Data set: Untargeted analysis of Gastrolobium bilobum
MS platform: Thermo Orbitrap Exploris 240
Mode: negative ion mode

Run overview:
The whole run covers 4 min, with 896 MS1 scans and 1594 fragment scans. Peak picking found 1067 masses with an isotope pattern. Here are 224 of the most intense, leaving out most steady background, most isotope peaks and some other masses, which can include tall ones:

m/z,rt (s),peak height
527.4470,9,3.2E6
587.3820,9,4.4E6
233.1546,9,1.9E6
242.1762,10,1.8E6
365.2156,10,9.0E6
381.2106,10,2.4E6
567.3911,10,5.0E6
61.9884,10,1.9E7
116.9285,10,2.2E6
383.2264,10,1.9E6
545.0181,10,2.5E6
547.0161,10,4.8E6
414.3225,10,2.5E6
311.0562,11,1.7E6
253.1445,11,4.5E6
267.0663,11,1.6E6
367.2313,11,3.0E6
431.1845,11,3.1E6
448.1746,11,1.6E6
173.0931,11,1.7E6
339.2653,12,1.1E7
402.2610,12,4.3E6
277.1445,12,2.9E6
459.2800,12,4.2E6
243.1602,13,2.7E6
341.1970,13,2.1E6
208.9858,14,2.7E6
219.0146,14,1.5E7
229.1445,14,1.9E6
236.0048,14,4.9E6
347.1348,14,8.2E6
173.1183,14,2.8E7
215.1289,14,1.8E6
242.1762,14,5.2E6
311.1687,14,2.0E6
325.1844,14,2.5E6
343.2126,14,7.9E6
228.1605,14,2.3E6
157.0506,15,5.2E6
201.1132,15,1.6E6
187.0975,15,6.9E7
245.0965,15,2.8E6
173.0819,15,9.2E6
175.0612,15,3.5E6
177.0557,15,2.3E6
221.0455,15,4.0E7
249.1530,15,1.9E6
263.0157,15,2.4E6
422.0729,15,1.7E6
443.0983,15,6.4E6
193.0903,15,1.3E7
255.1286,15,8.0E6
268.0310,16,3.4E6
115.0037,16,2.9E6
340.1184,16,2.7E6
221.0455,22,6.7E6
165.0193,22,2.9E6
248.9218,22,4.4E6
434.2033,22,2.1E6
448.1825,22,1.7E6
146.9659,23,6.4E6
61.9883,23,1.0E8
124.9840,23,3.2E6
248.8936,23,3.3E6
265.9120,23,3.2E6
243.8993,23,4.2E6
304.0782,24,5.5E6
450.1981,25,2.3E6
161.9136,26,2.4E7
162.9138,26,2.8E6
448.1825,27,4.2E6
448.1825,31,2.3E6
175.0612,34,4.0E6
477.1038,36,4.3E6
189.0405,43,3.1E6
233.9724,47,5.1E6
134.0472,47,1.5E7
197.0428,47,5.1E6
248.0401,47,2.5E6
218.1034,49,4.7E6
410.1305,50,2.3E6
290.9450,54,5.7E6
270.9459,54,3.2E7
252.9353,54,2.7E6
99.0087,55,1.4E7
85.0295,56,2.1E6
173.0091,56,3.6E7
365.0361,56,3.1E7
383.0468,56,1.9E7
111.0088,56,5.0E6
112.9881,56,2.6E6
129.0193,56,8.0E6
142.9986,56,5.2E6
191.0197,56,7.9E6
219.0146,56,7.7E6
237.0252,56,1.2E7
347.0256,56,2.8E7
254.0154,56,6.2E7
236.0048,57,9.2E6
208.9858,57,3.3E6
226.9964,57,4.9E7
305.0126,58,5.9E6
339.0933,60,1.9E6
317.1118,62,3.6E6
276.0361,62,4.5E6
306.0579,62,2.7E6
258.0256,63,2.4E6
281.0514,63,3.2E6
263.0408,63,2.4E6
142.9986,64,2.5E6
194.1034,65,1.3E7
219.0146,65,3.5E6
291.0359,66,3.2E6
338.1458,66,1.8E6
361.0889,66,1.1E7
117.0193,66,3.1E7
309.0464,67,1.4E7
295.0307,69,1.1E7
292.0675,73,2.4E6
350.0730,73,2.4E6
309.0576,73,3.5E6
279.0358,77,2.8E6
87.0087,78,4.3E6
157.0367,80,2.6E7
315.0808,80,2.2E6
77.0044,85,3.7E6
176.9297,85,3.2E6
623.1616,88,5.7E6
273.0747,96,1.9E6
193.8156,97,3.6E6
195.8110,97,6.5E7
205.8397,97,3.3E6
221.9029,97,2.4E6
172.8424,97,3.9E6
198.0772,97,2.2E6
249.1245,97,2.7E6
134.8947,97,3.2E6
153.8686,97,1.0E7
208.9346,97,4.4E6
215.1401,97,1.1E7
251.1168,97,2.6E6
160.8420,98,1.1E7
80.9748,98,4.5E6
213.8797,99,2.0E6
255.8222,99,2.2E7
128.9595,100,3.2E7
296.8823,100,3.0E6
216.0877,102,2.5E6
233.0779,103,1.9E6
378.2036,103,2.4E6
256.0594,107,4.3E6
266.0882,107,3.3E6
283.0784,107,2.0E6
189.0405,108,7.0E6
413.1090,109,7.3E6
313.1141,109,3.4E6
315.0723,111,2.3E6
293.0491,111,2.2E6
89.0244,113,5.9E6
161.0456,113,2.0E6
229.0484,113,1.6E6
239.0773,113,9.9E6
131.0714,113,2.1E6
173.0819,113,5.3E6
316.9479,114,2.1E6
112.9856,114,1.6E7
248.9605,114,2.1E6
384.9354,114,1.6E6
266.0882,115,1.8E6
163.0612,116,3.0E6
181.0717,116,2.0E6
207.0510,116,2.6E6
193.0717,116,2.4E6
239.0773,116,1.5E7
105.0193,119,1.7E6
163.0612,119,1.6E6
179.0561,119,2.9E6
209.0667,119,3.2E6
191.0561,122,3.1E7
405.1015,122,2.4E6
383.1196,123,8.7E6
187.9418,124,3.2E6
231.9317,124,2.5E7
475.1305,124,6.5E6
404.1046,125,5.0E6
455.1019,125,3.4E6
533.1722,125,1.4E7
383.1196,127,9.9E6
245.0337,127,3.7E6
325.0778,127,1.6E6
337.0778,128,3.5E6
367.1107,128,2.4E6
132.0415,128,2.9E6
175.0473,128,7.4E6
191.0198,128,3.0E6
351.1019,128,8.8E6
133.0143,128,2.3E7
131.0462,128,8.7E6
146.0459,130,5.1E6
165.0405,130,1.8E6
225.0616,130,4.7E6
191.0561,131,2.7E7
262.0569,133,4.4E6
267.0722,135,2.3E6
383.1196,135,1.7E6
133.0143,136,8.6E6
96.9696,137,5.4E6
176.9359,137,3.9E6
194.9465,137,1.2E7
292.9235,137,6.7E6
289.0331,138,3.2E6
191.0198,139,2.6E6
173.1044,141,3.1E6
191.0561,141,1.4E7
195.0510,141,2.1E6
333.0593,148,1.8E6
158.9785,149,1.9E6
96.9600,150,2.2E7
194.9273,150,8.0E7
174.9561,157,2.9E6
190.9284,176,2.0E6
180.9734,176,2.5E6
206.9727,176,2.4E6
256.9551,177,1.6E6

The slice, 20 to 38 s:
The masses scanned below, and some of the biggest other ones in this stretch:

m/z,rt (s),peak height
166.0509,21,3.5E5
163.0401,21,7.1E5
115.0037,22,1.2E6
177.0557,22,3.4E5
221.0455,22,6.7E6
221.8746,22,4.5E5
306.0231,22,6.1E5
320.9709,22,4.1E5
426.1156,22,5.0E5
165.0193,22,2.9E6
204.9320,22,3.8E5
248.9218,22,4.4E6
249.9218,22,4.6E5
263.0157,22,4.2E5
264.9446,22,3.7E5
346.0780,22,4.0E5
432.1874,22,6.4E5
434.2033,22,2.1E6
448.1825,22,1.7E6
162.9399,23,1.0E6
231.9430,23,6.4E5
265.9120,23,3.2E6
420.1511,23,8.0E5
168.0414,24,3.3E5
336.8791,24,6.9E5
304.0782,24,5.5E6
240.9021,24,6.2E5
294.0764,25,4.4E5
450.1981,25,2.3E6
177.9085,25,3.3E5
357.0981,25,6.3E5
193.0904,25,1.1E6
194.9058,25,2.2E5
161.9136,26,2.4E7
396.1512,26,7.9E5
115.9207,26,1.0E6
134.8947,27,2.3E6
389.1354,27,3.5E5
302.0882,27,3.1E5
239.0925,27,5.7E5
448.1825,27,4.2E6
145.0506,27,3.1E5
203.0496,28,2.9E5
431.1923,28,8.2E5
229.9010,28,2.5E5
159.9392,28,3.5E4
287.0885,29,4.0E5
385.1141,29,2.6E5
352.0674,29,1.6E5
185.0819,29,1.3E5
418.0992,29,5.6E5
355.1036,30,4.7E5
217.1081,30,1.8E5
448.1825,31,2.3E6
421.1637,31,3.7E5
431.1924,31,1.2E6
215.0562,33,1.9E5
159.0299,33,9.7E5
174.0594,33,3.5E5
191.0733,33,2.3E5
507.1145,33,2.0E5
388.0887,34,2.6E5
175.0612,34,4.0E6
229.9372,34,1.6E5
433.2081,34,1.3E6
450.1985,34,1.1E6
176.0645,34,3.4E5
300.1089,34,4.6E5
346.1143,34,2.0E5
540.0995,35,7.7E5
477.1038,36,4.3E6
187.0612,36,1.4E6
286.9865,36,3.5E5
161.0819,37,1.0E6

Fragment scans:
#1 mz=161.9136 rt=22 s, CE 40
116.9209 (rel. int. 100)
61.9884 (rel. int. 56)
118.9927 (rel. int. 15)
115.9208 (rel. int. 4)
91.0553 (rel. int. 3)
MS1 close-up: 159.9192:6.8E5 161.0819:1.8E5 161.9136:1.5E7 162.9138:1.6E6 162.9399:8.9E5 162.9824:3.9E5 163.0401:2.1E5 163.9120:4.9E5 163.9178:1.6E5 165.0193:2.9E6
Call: Likely inorganic or metal-containing ion. This scan alone may not settle the call.

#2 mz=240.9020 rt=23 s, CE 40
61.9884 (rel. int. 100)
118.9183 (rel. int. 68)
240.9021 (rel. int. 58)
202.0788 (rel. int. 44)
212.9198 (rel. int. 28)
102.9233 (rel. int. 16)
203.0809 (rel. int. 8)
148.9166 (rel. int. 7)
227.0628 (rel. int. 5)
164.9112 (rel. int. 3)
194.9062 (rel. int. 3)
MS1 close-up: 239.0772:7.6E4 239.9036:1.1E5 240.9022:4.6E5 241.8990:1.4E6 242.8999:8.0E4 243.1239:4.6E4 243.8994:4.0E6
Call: Likely inorganic or metal-containing ion.

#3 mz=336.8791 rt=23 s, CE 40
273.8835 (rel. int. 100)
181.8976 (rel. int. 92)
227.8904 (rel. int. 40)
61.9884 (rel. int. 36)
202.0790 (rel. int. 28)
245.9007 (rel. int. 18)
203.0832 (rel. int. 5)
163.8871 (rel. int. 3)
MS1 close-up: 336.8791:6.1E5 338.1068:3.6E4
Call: Likely inorganic or metal-containing ion.

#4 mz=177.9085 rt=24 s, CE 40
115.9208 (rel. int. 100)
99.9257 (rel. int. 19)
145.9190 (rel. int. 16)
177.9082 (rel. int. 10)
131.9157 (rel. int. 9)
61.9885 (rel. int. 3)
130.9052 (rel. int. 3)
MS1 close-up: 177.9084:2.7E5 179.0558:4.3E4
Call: Likely inorganic or metal-containing ion.

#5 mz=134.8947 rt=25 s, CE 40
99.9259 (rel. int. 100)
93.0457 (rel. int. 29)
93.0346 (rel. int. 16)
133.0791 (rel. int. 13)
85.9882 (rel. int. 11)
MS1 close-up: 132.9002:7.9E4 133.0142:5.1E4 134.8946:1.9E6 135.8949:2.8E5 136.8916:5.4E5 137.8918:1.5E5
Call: Unassigned.

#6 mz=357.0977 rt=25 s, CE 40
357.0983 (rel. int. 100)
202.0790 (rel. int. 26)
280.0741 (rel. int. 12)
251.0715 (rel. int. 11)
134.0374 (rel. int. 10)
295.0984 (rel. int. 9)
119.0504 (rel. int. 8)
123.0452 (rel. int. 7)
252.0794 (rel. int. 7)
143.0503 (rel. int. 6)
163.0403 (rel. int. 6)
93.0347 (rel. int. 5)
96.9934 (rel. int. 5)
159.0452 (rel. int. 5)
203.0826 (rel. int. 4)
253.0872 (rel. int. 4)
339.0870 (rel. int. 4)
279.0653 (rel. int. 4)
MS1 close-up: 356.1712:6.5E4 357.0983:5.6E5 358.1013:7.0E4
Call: The ion is C19H17O7-.
Peak formulas, by exact mass: 93.0347 C6H5O-; 96.9934 C4HO3-; 119.0504 C8H7O-; 123.0452 C7H7O2-; 134.0374 C8H6O2-•; 143.0503 C10H7O-; 159.0452 C10H7O2- loss of C9H10O5; 163.0403 C9H7O3- loss of C10H10O4; 251.0715 C16H11O3- loss of C3H6O4; 252.0794 C16H12O3-•; 253.0872 C16H13O3- loss of C3H4O4; 280.0741 C17H12O4-•; 295.0984 C18H15O4- loss of CH2O3; 339.0870 C19H15O6- loss of H2O; 357.0983 C19H17O7- precursor

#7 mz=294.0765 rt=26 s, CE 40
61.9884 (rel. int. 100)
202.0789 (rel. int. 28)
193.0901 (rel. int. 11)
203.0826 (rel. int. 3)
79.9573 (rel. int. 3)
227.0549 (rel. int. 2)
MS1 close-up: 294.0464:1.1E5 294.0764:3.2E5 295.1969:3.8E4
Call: Formula candidates: C17H12NO4- 0.37; C9H16N3O6S- 0.17.

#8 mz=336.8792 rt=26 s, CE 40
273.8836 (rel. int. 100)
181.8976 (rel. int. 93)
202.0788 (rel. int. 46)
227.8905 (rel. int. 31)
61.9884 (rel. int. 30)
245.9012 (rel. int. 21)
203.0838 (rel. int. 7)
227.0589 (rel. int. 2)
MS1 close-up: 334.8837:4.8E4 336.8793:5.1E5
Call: Likely inorganic or metal-containing ion.

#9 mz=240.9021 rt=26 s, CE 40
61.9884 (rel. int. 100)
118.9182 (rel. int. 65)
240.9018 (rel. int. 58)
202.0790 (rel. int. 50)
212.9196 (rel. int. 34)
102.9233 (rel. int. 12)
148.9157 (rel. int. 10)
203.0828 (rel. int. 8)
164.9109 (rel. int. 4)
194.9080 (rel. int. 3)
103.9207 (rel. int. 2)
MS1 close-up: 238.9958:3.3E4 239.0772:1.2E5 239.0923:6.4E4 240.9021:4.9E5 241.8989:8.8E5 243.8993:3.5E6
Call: Likely inorganic or metal-containing ion.

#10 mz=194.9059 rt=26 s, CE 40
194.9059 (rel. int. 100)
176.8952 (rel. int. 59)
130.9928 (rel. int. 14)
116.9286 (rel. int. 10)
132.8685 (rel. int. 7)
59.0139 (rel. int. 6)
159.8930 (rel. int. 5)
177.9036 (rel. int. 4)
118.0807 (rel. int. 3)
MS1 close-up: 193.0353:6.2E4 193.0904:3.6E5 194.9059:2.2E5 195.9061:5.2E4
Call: Likely inorganic or metal-containing ion.

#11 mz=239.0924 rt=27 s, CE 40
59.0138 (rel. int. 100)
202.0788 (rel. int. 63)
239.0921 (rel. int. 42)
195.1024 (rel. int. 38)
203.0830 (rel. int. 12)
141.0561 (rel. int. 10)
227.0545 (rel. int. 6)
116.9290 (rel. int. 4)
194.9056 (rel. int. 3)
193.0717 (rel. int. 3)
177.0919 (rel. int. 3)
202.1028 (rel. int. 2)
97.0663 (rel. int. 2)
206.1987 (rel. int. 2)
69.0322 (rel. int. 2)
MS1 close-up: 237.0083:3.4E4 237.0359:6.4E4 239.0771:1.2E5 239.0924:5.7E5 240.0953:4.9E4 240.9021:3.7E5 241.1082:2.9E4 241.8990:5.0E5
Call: Losses from the precursor: CO2 to 195.1024.

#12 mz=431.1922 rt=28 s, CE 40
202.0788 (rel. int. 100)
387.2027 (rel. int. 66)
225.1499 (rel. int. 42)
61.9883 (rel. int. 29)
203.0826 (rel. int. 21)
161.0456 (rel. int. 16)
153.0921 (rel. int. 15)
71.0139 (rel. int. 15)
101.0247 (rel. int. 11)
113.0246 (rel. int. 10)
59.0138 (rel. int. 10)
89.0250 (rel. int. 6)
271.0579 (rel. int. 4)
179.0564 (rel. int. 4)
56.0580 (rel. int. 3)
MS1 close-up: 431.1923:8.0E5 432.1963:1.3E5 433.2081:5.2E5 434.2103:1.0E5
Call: Tentative composition C20H31O10-.
Peak formulas, by exact mass: 59.0138 C2H3O2-; 71.0139 C3H3O2-; 89.0250 C3H5O3-; 101.0247 C4H5O3-; 113.0246 C5H5O3-; 153.0921 C9H13O2-; 161.0456 C6H9O5-; 179.0564 C6H11O6-; 225.1499 C13H21O3-; 387.2027 C19H31O8- loss of CO2

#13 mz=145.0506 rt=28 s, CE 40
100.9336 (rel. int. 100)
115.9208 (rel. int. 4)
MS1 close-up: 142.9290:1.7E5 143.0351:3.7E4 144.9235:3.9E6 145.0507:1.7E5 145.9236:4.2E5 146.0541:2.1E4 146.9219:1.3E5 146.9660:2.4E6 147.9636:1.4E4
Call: Tentative composition C6H9O4-. Another ion of the same compound would help confirm this. Some main peaks are unassigned, so the spectrum may be mixed. The spectrum may be mixed.

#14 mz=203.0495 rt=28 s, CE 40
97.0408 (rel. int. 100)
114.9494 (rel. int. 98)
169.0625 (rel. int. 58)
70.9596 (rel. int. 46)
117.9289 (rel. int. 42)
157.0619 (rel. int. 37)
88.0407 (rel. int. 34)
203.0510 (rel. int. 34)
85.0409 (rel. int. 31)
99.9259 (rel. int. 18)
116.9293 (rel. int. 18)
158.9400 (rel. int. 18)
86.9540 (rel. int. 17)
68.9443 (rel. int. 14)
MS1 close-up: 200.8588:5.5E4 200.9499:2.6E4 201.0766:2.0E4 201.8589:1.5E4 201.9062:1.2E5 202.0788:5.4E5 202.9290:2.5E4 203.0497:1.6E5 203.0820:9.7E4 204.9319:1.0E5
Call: Losses from the precursor: H2S to 169.0625.

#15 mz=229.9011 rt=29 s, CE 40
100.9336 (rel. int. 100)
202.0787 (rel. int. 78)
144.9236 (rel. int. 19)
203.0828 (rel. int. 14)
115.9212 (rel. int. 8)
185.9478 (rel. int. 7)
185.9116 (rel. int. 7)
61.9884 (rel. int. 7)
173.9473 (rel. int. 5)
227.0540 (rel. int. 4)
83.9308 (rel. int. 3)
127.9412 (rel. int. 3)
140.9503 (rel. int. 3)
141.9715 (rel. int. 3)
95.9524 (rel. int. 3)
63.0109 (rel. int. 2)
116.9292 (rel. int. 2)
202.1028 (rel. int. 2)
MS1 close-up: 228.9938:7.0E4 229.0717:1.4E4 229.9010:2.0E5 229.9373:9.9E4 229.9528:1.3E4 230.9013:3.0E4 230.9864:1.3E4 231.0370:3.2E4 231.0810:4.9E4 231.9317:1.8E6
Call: Likely inorganic or metal-containing ion.

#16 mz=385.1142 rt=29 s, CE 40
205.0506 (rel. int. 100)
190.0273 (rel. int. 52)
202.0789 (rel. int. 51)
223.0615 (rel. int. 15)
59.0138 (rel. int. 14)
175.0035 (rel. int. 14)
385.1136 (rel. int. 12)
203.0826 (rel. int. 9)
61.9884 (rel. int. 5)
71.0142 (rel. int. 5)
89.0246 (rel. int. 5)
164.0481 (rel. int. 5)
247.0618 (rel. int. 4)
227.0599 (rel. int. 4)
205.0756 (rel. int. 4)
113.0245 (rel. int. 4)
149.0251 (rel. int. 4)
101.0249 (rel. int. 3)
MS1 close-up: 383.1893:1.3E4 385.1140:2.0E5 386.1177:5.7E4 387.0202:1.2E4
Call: Likely formula C17H22O10 ([M-H]-, ion C17H21O10-).
Peak formulas, by exact mass: 59.0138 C2H3O2-; 71.0142 C3H3O2-; 89.0246 C3H5O3-; 190.0273 C10H6O4-•; 205.0506 C11H9O4- loss of C6H12O6; 223.0615 C11H11O5- loss of C6H10O5; 247.0618 C13H11O5- loss of C4H10O5; 385.1136 C17H21O10- precursor
Possible structures for C17H22O10 [M-H]- (probability): Sinapoylhexoside, COc1cc(C=CC(=O)OC2OC(CO)C(O)C(O)C2O)cc(OC)c1O 22%; COc1cc(C=CC(=O)OC2C(O)OC(CO)C(O)C2O)cc(OC)c1O (in silico) 12%; COc1cc(C=CC(=O)OC2C(O)C(O)OC(CO)C2O)cc(OC)c1O 4%; COc1cc(C=CC(=O)OCC2OC(O)C(O)C(O)C2O)cc(OC)c1O 3%; other 59%

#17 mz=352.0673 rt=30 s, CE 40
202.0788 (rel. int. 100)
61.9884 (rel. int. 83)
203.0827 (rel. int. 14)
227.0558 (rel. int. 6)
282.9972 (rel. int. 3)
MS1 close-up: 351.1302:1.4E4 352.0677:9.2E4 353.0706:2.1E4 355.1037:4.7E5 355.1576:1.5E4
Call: Formula candidates: C15H13F2N3O3P- 0.29.

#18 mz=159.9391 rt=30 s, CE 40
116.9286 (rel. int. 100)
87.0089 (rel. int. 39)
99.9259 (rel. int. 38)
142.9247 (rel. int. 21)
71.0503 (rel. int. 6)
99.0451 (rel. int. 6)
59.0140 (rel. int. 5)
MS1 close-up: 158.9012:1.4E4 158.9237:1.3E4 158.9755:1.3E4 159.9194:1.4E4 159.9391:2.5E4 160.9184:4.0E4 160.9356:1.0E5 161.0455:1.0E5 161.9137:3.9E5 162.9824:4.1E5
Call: Likely inorganic or metal-containing ion.

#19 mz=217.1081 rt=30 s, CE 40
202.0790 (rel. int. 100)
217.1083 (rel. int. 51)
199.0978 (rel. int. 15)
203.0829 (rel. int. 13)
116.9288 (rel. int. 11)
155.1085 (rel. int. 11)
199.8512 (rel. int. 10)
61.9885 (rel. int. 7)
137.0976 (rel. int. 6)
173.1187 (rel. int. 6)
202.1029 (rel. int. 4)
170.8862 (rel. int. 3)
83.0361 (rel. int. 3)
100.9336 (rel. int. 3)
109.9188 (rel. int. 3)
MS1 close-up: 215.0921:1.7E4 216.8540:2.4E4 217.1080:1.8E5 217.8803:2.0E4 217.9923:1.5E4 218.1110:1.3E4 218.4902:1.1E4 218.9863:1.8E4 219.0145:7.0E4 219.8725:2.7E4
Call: The ion is C10H17O5-. Some main peaks are unassigned, so the spectrum may be mixed.

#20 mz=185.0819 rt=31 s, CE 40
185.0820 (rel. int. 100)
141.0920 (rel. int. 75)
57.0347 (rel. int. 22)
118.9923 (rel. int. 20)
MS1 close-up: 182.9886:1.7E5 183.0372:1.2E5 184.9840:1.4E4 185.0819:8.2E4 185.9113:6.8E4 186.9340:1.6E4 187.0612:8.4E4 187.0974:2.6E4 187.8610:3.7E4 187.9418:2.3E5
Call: Likely formula C9H14O4 ([M-H]-, ion C9H13O4-).
Peak formulas, by exact mass: 57.0347 C3H5O- loss of C6H8O3; 141.0920 C8H13O2- loss of CO2; 185.0820 C9H13O4- precursor

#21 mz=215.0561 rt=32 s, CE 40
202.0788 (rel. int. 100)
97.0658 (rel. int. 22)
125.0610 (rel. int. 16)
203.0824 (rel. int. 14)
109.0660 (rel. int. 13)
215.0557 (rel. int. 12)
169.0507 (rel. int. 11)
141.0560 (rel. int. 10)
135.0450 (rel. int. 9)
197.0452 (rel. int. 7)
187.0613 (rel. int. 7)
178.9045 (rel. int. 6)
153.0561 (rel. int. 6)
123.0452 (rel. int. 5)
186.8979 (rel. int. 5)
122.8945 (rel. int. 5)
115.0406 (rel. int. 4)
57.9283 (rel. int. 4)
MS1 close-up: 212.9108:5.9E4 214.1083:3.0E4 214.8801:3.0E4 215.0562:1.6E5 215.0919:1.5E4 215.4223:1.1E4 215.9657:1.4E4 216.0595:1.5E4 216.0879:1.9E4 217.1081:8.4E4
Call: The ion is C9H11O6-. Some main peaks are unassigned, so the spectrum may be mixed.

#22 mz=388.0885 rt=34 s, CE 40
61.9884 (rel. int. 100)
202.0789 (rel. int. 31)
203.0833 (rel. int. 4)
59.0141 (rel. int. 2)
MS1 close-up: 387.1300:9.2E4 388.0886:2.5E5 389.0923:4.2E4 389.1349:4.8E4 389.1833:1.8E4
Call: Tentative composition C15H18NO11-.

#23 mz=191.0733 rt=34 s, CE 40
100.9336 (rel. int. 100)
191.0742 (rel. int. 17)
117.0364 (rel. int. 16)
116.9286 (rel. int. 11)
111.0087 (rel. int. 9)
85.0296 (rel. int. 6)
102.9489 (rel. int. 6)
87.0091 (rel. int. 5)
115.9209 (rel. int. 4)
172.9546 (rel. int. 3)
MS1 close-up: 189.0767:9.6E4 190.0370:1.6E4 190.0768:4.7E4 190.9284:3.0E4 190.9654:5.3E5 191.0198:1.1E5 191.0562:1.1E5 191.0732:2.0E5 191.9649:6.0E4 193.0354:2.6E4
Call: No annotation. The spectrum may be mixed.

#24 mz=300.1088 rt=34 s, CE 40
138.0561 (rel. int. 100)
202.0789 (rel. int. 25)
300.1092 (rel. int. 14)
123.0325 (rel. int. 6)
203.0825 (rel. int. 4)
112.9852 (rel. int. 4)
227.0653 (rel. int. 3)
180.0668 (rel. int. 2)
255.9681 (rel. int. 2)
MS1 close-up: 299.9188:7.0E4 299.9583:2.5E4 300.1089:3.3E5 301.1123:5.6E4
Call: Likely formula C13H19NO7 ([M-H]-, ion C13H18NO7-).
Peak formulas, by exact mass: 138.0561 C7H8NO2- loss of C6H10O5; 300.1092 C13H18NO7- precursor
Possible structures for C13H19NO7 [M-H]- (probability): CCC1=C(C)C(=O)N(C2OC(CO)C(O)C(O)C2O)C1=O 33%; other 67%

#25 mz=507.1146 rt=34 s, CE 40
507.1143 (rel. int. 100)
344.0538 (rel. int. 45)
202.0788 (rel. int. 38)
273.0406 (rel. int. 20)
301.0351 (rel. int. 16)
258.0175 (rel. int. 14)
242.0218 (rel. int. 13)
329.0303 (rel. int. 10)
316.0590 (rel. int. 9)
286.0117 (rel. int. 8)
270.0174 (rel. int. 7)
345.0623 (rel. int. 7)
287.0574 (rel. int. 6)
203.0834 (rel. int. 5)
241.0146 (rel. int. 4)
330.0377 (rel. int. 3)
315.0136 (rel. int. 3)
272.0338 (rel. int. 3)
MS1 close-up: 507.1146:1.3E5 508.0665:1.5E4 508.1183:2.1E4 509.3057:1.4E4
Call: Likely formula C23H24O13 ([M-H]-, ion C23H23O13-).
Peak formulas, by exact mass: 273.0406 C14H9O6-; 301.0351 C15H9O7-; 316.0590 C16H12O7-•; 329.0303 C16H9O8- loss of C7H14O5; 344.0538 C17H12O8-•; 345.0623 C17H13O8- loss of C6H10O5; 507.1143 C23H23O13- precursor
Possible structures for C23H24O13 [M-H]- (probability): Syringetin-3-O-glucoside, COc1cc(-c2oc3cc(O)cc(O)c3c(=O)c2OC2OC(CO)C(O)C(O)C2O)cc(OC)c1O 10%; other 90%

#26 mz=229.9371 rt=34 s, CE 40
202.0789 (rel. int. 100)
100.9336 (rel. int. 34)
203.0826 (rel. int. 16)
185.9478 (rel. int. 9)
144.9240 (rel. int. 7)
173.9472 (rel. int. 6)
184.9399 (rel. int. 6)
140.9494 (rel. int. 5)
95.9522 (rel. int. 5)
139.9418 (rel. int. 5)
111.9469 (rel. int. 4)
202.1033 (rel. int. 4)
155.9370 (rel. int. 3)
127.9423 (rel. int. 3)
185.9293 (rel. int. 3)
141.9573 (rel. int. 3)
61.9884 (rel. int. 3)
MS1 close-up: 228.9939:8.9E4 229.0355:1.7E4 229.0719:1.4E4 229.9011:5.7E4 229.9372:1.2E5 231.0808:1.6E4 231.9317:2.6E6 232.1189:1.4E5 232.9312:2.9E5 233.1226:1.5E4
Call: Likely inorganic or metal-containing ion. This scan alone may not settle the call.

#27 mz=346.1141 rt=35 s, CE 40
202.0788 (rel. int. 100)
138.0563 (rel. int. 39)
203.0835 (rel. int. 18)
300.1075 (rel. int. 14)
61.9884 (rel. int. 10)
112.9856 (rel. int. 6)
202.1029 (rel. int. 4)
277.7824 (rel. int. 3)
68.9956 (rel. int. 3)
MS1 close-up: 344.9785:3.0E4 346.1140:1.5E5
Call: Elutes with scan 24, and the two masses fit one molecule, C13H19NO7, as [M-H]- there and [M+HCOO]- here. That would make the ion C14H20NO9-.

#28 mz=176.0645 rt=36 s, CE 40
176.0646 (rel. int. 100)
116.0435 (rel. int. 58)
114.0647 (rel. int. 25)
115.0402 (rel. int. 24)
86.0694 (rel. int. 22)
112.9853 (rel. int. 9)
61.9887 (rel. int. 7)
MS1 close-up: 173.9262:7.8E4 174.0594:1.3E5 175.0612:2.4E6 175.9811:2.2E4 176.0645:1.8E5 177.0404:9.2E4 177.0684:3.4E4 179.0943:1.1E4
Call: The ion is C7H11O5-. What was isolated is the M+1 isotope of that ion.

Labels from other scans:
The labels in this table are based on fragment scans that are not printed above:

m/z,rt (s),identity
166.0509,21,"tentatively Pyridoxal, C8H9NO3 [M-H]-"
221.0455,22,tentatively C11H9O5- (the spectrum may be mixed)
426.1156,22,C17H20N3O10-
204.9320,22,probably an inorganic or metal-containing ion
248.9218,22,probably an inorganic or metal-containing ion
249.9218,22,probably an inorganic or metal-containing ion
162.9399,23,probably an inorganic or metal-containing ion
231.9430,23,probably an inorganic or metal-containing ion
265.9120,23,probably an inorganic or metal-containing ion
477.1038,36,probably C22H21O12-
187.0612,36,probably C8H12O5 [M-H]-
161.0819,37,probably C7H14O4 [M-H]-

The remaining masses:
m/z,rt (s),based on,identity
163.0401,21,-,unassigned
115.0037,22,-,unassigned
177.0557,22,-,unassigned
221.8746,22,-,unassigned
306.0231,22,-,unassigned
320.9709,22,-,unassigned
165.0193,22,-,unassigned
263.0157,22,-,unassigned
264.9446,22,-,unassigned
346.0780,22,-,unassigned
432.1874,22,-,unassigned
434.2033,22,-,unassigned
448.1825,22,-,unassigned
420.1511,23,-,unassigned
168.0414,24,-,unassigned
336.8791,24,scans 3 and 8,probably an inorganic or metal-containing ion
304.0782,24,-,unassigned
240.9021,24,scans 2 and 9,probably an inorganic or metal-containing ion
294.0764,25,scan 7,unassigned
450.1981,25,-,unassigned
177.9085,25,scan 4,probably an inorganic or metal-containing ion
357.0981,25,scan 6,C19H17O7-
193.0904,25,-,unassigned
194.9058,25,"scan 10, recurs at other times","probably an inorganic or metal-containing ion (perhaps background, or a peak's tail)"
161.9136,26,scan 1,probably an inorganic or metal-containing ion
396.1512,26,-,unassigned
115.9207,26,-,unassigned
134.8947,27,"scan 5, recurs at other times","unassigned (perhaps background, or a peak's tail)"
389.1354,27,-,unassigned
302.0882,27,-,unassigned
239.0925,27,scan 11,unassigned
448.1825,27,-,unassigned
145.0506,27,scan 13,tentatively C6H9O4- (the spectrum may be mixed)
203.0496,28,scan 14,unassigned
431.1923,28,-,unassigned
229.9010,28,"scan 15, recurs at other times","probably an inorganic or metal-containing ion (perhaps background, or a peak's tail)"
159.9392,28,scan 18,probably an inorganic or metal-containing ion
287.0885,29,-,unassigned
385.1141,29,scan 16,probably C17H22O10 [M-H]-
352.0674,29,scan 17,unassigned
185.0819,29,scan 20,probably C9H14O4 [M-H]-
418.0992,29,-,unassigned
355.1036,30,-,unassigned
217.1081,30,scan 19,probably C10H17O5- (the spectrum may be mixed)
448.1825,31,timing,probably [M+NO3]- of the molecule that gives 431.1924 (tentatively C19H30O8)
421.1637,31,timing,probably [M+Cl]- of the molecule that gives 431.1924 (tentatively C19H30O8)
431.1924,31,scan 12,"tentatively C20H31O10-, which with 421.1637 and 448.1825 fits [M+HCOO]- of C19H30O8"
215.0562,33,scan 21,probably C9H11O6- (the spectrum may be mixed)
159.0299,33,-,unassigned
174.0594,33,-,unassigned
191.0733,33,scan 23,unassigned
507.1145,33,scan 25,probably C23H24O13 [M-H]-
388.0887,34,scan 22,tentatively C15H18NO11-
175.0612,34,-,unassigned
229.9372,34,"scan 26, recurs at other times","probably an inorganic or metal-containing ion (perhaps background, or a peak's tail)"
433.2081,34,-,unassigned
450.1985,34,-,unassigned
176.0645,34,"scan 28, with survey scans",probably an isotope peak of 175.0612
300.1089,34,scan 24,probably C13H19NO7 [M-H]-
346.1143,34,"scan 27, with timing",probably [M+HCOO]- of the molecule that gives 300.1089 (C13H19NO7)
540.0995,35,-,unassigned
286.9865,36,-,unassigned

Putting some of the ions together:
- At 31 s, 3 masses probably come from one molecule, C19H30O8: 431.1924 [M+HCOO]-, 421.1637 [M+Cl]- and 448.1825 [M+NO3]-.
- At 34 s, 2 masses probably come from one molecule, C13H19NO7: 300.1089 [M-H]- and 346.1143 [M+HCOO]-.